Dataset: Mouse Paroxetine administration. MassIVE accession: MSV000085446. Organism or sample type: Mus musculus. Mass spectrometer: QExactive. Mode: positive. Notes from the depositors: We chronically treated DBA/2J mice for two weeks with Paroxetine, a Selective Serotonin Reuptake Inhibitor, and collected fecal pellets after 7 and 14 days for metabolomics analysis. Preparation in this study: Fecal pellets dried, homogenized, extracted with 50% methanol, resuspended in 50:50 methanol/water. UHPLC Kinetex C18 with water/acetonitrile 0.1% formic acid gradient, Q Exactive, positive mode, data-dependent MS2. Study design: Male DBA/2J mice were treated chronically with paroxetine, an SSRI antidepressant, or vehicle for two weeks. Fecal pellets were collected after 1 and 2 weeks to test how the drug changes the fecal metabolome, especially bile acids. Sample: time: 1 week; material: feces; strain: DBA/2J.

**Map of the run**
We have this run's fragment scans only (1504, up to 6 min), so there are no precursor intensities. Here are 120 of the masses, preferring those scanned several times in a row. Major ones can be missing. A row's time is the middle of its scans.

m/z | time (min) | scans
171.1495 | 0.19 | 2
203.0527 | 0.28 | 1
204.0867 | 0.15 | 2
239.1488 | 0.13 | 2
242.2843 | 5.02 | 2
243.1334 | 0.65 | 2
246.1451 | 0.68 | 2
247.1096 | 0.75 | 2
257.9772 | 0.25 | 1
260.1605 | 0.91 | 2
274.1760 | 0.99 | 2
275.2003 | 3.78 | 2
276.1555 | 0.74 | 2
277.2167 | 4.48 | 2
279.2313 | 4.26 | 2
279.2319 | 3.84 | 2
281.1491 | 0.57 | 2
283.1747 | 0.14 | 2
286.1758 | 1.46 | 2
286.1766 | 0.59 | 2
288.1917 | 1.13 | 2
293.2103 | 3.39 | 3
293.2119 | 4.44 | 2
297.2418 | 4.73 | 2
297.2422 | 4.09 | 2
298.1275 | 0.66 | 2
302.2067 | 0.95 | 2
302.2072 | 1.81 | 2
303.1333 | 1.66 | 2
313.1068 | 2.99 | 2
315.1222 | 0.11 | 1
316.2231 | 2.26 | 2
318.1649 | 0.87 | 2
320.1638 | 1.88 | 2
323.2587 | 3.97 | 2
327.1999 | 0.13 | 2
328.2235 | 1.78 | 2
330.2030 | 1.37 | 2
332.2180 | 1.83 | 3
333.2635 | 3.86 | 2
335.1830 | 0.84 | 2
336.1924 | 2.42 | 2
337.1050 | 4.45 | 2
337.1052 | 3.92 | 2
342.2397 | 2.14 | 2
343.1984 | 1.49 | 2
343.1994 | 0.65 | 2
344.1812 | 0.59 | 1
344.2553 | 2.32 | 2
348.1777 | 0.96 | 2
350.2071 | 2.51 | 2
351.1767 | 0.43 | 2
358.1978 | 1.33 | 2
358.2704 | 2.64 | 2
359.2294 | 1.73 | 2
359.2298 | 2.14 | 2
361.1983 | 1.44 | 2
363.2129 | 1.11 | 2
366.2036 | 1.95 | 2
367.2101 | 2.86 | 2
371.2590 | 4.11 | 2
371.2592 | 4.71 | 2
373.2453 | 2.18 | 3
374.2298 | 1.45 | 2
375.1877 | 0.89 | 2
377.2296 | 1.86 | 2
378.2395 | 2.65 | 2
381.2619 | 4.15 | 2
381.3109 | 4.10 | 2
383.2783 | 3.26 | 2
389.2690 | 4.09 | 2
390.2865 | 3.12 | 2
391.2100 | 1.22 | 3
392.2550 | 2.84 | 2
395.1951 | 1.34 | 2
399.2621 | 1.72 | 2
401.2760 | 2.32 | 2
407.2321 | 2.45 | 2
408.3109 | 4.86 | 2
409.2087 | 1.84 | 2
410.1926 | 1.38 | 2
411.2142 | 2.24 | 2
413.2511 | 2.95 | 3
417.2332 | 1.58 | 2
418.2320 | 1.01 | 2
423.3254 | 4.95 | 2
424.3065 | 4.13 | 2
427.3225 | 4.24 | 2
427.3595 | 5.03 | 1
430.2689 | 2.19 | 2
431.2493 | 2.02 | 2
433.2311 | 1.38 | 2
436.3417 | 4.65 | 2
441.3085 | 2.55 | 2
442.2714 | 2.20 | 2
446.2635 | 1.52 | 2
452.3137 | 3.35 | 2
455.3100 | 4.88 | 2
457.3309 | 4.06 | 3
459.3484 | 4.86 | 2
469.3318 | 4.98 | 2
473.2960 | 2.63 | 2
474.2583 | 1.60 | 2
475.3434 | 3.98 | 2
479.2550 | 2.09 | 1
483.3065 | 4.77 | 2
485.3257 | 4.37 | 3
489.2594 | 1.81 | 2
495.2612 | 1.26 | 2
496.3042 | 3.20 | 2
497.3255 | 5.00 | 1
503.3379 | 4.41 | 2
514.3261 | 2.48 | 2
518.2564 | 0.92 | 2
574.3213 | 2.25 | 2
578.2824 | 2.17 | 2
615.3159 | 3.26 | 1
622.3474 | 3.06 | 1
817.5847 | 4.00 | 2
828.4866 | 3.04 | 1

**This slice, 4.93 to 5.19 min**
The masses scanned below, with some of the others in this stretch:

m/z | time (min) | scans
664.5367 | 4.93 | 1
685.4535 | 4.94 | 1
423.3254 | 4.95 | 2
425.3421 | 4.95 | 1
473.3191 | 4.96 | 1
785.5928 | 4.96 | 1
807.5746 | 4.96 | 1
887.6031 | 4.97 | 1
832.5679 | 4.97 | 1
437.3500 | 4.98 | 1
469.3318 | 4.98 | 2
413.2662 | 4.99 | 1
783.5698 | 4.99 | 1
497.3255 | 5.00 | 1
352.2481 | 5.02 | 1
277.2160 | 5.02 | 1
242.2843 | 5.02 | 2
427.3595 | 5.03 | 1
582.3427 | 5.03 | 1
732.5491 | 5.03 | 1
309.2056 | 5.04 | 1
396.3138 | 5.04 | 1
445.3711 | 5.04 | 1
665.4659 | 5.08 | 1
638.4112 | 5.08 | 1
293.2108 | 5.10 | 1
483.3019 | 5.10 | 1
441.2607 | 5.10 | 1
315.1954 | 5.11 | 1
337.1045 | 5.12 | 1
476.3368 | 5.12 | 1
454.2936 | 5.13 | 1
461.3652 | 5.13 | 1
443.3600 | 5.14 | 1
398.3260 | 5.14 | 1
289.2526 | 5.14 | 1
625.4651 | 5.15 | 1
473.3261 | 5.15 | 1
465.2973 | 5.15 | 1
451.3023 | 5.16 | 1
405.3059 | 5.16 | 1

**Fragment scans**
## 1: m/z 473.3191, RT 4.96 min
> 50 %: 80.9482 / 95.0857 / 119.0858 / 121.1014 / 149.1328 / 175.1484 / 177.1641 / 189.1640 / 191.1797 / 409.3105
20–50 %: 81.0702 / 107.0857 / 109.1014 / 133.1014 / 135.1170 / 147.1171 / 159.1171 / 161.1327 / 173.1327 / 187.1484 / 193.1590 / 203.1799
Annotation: Low-mass fragments fit 173.1327 C13H17+, 161.1327 C12H17+, 159.1171 C12H15+, 149.1328 C11H17+, 147.1171 C11H15+, 135.1170 C10H15+, 133.1014 C10H13+, 121.1014 C9H13+, 119.0858 C9H11+, 109.1014 C8H13+, 107.0857 C8H11+, 95.0857 C7H11+, 81.0702 C6H9+.

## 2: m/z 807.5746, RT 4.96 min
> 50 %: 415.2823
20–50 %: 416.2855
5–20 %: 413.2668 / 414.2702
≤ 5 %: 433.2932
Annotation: The ion is C48H80NaO8+. Confidence 1.00.
Peak formulas, by exact mass:
  415.2823: C24H40NaO4+

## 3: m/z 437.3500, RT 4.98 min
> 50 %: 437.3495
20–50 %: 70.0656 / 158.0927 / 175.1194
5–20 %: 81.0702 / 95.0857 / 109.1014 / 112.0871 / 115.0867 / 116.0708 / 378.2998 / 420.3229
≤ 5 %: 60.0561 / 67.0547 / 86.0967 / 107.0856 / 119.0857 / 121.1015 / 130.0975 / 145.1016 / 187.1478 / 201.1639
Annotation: Ion C24H45N4O3+, likely [M+H]+ of C24H44N4O3; structure open. Confidence 0.96.
Peak formulas, by exact mass:
  437.3495: C24H45N4O3+ (precursor)
  420.3229: C24H42N3O3+ loss of NH3
  378.2998: C23H40NO3+ loss of CH5N3
  201.1639: C15H21+
  187.1478: C14H19+
  175.1194: C6H15N4O2+
  158.0927: C6H12N3O2+
  145.1016: C11H13+
  130.0975: C5H12N3O+
  121.1015: C9H13+
  119.0857: C9H11+
  116.0708: C5H10NO2+
  115.0867: C5H11N2O+
  112.0871: C5H10N3+
  109.1014: C8H13+
  107.0856: C8H11+
  95.0857: C7H11+
  86.0967: C5H12N+
  81.0702: C6H9+
  70.0656: C4H8N+
  67.0547: C5H7+

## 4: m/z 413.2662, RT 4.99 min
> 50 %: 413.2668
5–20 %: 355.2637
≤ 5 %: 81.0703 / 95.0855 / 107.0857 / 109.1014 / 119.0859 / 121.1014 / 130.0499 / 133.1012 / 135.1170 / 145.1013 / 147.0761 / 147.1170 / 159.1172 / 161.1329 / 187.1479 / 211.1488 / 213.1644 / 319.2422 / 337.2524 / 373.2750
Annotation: The ion is C24H38NaO4+. Confidence 1.00.
Peak formulas, by exact mass:
  413.2668: C24H38NaO4+ (precursor)
  373.2750: C24H37O3+ loss of HNaO
  355.2637: C24H35O2+
  319.2422: C24H31+
  213.1644: C16H21+
  211.1488: C16H19+
  187.1479: C14H19+
  161.1329: C12H17+
  159.1172: C12H15+
  147.1170: C11H15+
  145.1013: C11H13+
  135.1170: C10H15+
  133.1012: C10H13+
  121.1014: C9H13+
  119.0859: C9H11+
  109.1014: C8H13+
  107.0857: C8H11+
  95.0855: C7H11+
  81.0703: C6H9+

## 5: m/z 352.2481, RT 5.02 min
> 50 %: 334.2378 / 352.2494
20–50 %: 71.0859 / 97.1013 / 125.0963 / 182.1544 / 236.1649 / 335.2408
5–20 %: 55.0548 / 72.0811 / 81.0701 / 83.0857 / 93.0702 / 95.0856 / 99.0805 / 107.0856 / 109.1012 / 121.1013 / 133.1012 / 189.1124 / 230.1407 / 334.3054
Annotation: The ion is C20H34NO4+. Confidence 0.99. Likely class: Fatty Acyls.
Peak formulas, by exact mass:
  352.2494: C20H34NO4+ (precursor)
  334.2378: C20H32NO3+ loss of H2O
  236.1649: C14H22NO2+
  189.1124: C9H17O4+
  182.1544: C11H20NO+
  133.1012: C10H13+
  125.0963: C8H13O+
  121.1013: C9H13+
  109.1012: C8H13+
  107.0856: C8H11+
  99.0805: C6H11O+
  97.1013: C7H13+
  95.0856: C7H11+
  93.0702: C7H9+
  83.0857: C6H11+
  81.0701: C6H9+
  72.0811: C4H10N+
  71.0859: C5H11+
  55.0548: C4H7+

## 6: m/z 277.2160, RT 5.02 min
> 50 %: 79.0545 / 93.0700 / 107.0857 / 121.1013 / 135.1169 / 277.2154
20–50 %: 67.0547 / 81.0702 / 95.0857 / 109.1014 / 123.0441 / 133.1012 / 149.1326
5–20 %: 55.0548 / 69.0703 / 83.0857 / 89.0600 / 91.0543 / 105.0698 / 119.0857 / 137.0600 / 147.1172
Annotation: [M+H-H2O]+ of FA 18:3;O, C18H30O3; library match, given at the level the spectrum supports.
Peak formulas, by exact mass:
  277.2154: C18H29O2+ (precursor)
  149.1326: C11H17+
  147.1172: C11H15+
  137.0600: C8H9O2+
  135.1169: C10H15+
  133.1012: C10H13+
  121.1013: C9H13+
  119.0857: C9H11+
  109.1014: C8H13+
  107.0857: C8H11+
  105.0698: C8H9+
  95.0857: C7H11+
  93.0700: C7H9+
  91.0543: C7H7+
  83.0857: C6H11+
  81.0702: C6H9+
  79.0545: C6H7+
  69.0703: C5H9+
  67.0547: C5H7+
  55.0548: C4H7+

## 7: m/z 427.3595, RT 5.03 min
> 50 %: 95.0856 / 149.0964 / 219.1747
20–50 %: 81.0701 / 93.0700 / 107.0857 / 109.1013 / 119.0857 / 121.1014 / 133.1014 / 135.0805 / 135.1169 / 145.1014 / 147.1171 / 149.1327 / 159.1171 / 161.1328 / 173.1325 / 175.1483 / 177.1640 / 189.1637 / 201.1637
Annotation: The ion is C29H47O2+. Confidence 0.99. Likely class: Prenol lipids.
Peak formulas, by exact mass:
  219.1747: C15H23O+
  201.1637: C15H21+
  189.1637: C14H21+
  177.1640: C13H21+
  175.1483: C13H19+
  173.1325: C13H17+
  161.1328: C12H17+
  159.1171: C12H15+
  149.1327: C11H17+
  149.0964: C10H13O+
  147.1171: C11H15+
  145.1014: C11H13+
  135.1169: C10H15+
  135.0805: C9H11O+
  133.1014: C10H13+
  121.1014: C9H13+
  119.0857: C9H11+
  109.1013: C8H13+
  107.0857: C8H11+
  95.0856: C7H11+
  93.0700: C7H9+
  81.0701: C6H9+

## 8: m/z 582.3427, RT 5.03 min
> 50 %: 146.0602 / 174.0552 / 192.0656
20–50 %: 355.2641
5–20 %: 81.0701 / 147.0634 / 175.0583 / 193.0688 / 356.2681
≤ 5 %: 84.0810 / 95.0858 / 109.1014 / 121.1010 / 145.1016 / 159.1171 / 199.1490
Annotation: Ion C34H48NO7+, likely [M+H]+ of C34H47NO7; structure open. Confidence 0.96.
Peak formulas, by exact mass:
  355.2641: C24H35O2+
  192.0656: C10H10NO3+
  174.0552: C10H8NO2+
  146.0602: C9H8NO+
  95.0858: C7H11+
  81.0701: C6H9+
Possible structures for C34H47NO7 [M+H]+ (probability):
  CC(CCC(=O)O)C1CCC2C3C(O)CC4CC(OC(=O)CC5C(=O)Nc6ccccc65)CCC4(C)C3CC(O)C12C (in silico) (17%)
  none of these (83%)

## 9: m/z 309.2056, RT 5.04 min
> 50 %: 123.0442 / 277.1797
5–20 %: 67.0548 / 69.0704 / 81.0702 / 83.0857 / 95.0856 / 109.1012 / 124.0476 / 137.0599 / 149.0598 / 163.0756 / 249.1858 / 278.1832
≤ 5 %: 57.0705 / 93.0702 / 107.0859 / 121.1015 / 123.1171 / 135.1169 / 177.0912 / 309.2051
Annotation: The ion is C18H29O4+. Confidence 1.00.
Peak formulas, by exact mass:
  309.2051: C18H29O4+ (precursor)
  277.1797: C17H25O3+ loss of CH4O
  249.1858: C16H25O2+ loss of C2H4O2
  163.0756: C10H11O2+
  149.0598: C9H9O2+
  137.0599: C8H9O2+
  123.0442: C7H7O2+
  121.1015: C9H13+
  109.1012: C8H13+
  107.0859: C8H11+
  95.0856: C7H11+
  93.0702: C7H9+
  83.0857: C6H11+
  81.0702: C6H9+
  69.0704: C5H9+
  67.0548: C5H7+

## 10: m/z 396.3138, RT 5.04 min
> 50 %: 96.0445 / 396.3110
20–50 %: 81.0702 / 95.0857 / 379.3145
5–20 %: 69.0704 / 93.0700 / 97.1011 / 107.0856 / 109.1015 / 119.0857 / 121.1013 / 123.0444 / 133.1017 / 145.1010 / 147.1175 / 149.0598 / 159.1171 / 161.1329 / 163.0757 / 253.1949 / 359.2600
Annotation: Best ion formula, uncertain: C23H42NO4+. Confidence 0.54.
Peak formulas, by exact mass:
  396.3110: C23H42NO4+ (precursor)
  163.0757: C10H11O2+
  161.1329: C12H17+
  159.1171: C12H15+
  149.0598: C9H9O2+
  147.1175: C11H15+
  145.1010: C11H13+
  133.1017: C10H13+
  123.0444: C7H7O2+
  121.1013: C9H13+
  119.0857: C9H11+
  109.1015: C8H13+
  107.0856: C8H11+
  97.1011: C7H13+
  96.0445: C5H6NO+
  95.0857: C7H11+
  93.0700: C7H9+
  81.0702: C6H9+
  69.0704: C5H9+

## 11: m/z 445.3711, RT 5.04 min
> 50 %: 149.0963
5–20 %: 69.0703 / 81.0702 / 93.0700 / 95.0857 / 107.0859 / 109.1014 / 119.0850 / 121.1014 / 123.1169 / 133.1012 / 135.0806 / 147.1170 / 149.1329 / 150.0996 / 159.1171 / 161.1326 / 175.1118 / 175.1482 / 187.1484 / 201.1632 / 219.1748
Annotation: Best ion formula, uncertain: C29H49O3+. Confidence 0.67.
Peak formulas, by exact mass:
  219.1748: C15H23O+
  201.1632: C15H21+
  187.1484: C14H19+
  175.1482: C13H19+
  175.1118: C12H15O+
  161.1326: C12H17+
  159.1171: C12H15+
  149.1329: C11H17+
  149.0963: C10H13O+
  147.1170: C11H15+
  135.0806: C9H11O+
  133.1012: C10H13+
  123.1169: C9H15+
  121.1014: C9H13+
  119.0850: C9H11+
  109.1014: C8H13+
  107.0859: C8H11+
  95.0857: C7H11+
  93.0700: C7H9+
  81.0702: C6H9+
  69.0703: C5H9+

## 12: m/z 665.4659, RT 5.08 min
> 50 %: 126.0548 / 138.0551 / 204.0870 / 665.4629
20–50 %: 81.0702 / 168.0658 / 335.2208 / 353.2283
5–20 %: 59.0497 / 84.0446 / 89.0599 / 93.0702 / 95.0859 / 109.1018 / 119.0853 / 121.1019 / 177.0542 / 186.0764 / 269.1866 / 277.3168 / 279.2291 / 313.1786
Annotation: Low-mass fragments fit 121.1019 C9H13+, 119.0853 C9H11+, 109.1018 C8H13+, 95.0859 C7H11+, 93.0702 C7H9+, 89.0599 C4H9O2+, 84.0446 C4H6NO+, 81.0702 C6H9+, 59.0497 C3H7O+. Candidate ion formulas, none certain: C37H66N2O6P+ 0.12.

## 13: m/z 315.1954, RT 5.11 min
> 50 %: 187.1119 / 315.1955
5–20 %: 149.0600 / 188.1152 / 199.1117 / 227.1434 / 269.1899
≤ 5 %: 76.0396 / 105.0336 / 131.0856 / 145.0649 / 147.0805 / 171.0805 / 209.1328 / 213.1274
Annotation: Putatively 1,4a-dimethyl-9-oxo-7-propan-2-yl-3,4,10,10a-tetrahydro-2H-phenanthrene-1-carboxylic acid (C20H26O3, [M+H]+): CC(C)c1ccc2c(c1)C(=O)CC1C(C)(C(=O)O)CCCC21C Stereochemistry is not determined.
Peak formulas, by exact mass:
  315.1955: C20H27O3+ (precursor)
  269.1899: C19H25O+ loss of CH2O2
  227.1434: C16H19O+ loss of C4H8O2
  213.1274: C15H17O+
  209.1328: C16H17+
  199.1117: C14H15O+
  187.1119: C13H15O+
  171.0805: C12H11O+
  147.0805: C10H11O+
  145.0649: C10H9O+
  131.0856: C10H11+

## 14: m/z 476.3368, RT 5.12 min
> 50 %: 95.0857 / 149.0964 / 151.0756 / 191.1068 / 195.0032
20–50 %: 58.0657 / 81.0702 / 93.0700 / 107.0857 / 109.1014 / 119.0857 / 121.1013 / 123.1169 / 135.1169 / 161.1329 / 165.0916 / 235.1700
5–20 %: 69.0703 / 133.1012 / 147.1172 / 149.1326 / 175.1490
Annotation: The ion is C28H46NO5+. Confidence 1.00.
Peak formulas, by exact mass:
  235.1700: C15H23O2+
  191.1068: C12H15O2+
  175.1490: C13H19+
  165.0916: C10H13O2+
  161.1329: C12H17+
  151.0756: C9H11O2+
  149.1326: C11H17+
  149.0964: C10H13O+
  147.1172: C11H15+
  135.1169: C10H15+
  133.1012: C10H13+
  123.1169: C9H15+
  121.1013: C9H13+
  119.0857: C9H11+
  109.1014: C8H13+
  107.0857: C8H11+
  95.0857: C7H11+
  93.0700: C7H9+
  81.0702: C6H9+
  69.0703: C5H9+

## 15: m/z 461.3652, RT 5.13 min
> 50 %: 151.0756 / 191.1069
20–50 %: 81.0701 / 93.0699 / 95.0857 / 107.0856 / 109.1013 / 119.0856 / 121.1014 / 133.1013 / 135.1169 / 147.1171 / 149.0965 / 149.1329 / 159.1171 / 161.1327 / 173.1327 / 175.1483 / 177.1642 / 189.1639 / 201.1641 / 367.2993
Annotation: Ion C29H49O4+, likely [M+H]+ of C29H48O4; structure open. Confidence 0.73.
Peak formulas, by exact mass:
  367.2993: C26H39O+
  201.1641: C15H21+
  191.1069: C12H15O2+
  189.1639: C14H21+
  177.1642: C13H21+
  175.1483: C13H19+
  173.1327: C13H17+
  161.1327: C12H17+
  159.1171: C12H15+
  151.0756: C9H11O2+
  149.1329: C11H17+
  149.0965: C10H13O+
  147.1171: C11H15+
  135.1169: C10H15+
  133.1013: C10H13+
  121.1014: C9H13+
  119.0856: C9H11+
  109.1013: C8H13+
  107.0856: C8H11+
  95.0857: C7H11+
  93.0699: C7H9+
  81.0701: C6H9+

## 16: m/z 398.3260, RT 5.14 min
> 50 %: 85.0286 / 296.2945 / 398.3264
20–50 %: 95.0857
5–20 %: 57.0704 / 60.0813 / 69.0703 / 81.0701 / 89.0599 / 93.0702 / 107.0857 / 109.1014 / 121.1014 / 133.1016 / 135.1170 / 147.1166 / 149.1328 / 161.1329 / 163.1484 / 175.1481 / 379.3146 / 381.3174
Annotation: Lipid: CAR 16:1 (C23H43NO4, [M+H]+). The chain is known only by its carbons and double bonds.
Peak formulas, by exact mass:
  398.3264: C23H44NO4+ (precursor)
  296.2945: C19H38NO+
  175.1481: C13H19+
  163.1484: C12H19+
  161.1329: C12H17+
  149.1328: C11H17+
  147.1166: C11H15+
  135.1170: C10H15+
  133.1016: C10H13+
  121.1014: C9H13+
  109.1014: C8H13+
  107.0857: C8H11+
  95.0857: C7H11+
  93.0702: C7H9+
  85.0286: C4H5O2+
  81.0701: C6H9+
  69.0703: C5H9+
  60.0813: C3H10N+
  57.0704: C4H9+

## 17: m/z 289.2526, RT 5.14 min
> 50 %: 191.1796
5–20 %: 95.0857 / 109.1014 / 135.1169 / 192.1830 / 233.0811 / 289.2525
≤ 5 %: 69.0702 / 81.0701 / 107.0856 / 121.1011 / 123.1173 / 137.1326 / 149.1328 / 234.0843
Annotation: The ion is C20H33O+. Confidence 1.00.
Peak formulas, by exact mass:
  289.2525: C20H33O+ (precursor)
  191.1796: C14H23+ loss of C6H10O
  135.1169: C10H15+
  121.1011: C9H13+
  109.1014: C8H13+
  95.0857: C7H11+

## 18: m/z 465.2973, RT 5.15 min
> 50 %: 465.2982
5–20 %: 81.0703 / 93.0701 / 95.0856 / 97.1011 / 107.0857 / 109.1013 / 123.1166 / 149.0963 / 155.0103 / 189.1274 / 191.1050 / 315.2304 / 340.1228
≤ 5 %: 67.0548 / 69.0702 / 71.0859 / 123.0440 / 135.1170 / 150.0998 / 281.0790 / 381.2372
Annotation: Low-mass fragments fit 135.1170 C10H15+, 123.1166 C9H15+, 109.1013 C8H13+, 107.0857 C8H11+, 97.1011 C7H13+, 95.0856 C7H11+, 93.0701 C7H9+, 81.0703 C6H9+, 71.0859 C5H11+, 69.0702 C5H9+, 67.0548 C5H7+.

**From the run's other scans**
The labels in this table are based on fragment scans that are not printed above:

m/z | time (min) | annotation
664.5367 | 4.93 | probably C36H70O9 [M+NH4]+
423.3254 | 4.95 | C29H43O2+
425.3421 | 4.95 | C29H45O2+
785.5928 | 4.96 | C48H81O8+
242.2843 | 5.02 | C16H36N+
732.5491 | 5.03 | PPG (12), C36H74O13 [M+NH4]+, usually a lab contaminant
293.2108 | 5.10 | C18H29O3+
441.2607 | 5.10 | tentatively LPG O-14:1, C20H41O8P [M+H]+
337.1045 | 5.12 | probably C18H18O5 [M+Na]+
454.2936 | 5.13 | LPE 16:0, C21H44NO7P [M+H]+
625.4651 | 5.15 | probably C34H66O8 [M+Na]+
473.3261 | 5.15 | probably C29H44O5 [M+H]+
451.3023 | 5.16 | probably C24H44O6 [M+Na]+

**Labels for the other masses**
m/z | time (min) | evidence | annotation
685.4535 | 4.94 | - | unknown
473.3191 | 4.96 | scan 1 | unknown
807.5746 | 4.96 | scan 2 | C48H80NaO8+
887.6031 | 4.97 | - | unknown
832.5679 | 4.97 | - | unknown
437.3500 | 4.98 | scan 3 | probably C24H44N4O3 [M+H]+
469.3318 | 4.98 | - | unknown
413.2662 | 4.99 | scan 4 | C24H38NaO4+
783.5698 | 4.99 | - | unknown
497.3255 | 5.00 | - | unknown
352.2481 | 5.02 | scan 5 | C20H34NO4+
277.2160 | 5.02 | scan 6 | putatively FA 18:3;O, C18H30O3 [M+H-H2O]+
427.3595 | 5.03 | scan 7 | C29H47O2+
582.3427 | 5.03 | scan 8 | probably C34H47NO7 [M+H]+
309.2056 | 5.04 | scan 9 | C18H29O4+
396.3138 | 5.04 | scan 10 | tentatively C23H42NO4+
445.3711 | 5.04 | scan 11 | tentatively C29H49O3+
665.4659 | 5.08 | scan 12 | unknown
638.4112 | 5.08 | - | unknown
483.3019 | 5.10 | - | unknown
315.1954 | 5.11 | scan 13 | putatively 1,4a-dimethyl-9-oxo-7-propan-2-yl-3,4,10,10a-tetrahydro-2H-phenanthrene-1-carboxylic acid, C20H26O3 [M+H]+
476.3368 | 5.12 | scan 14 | C28H46NO5+
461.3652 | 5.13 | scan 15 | probably C29H48O4 [M+H]+
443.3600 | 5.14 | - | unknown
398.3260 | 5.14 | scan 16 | CAR 16:1, C23H43NO4 [M+H]+
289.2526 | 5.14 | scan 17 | C20H33O+
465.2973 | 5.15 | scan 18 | unknown
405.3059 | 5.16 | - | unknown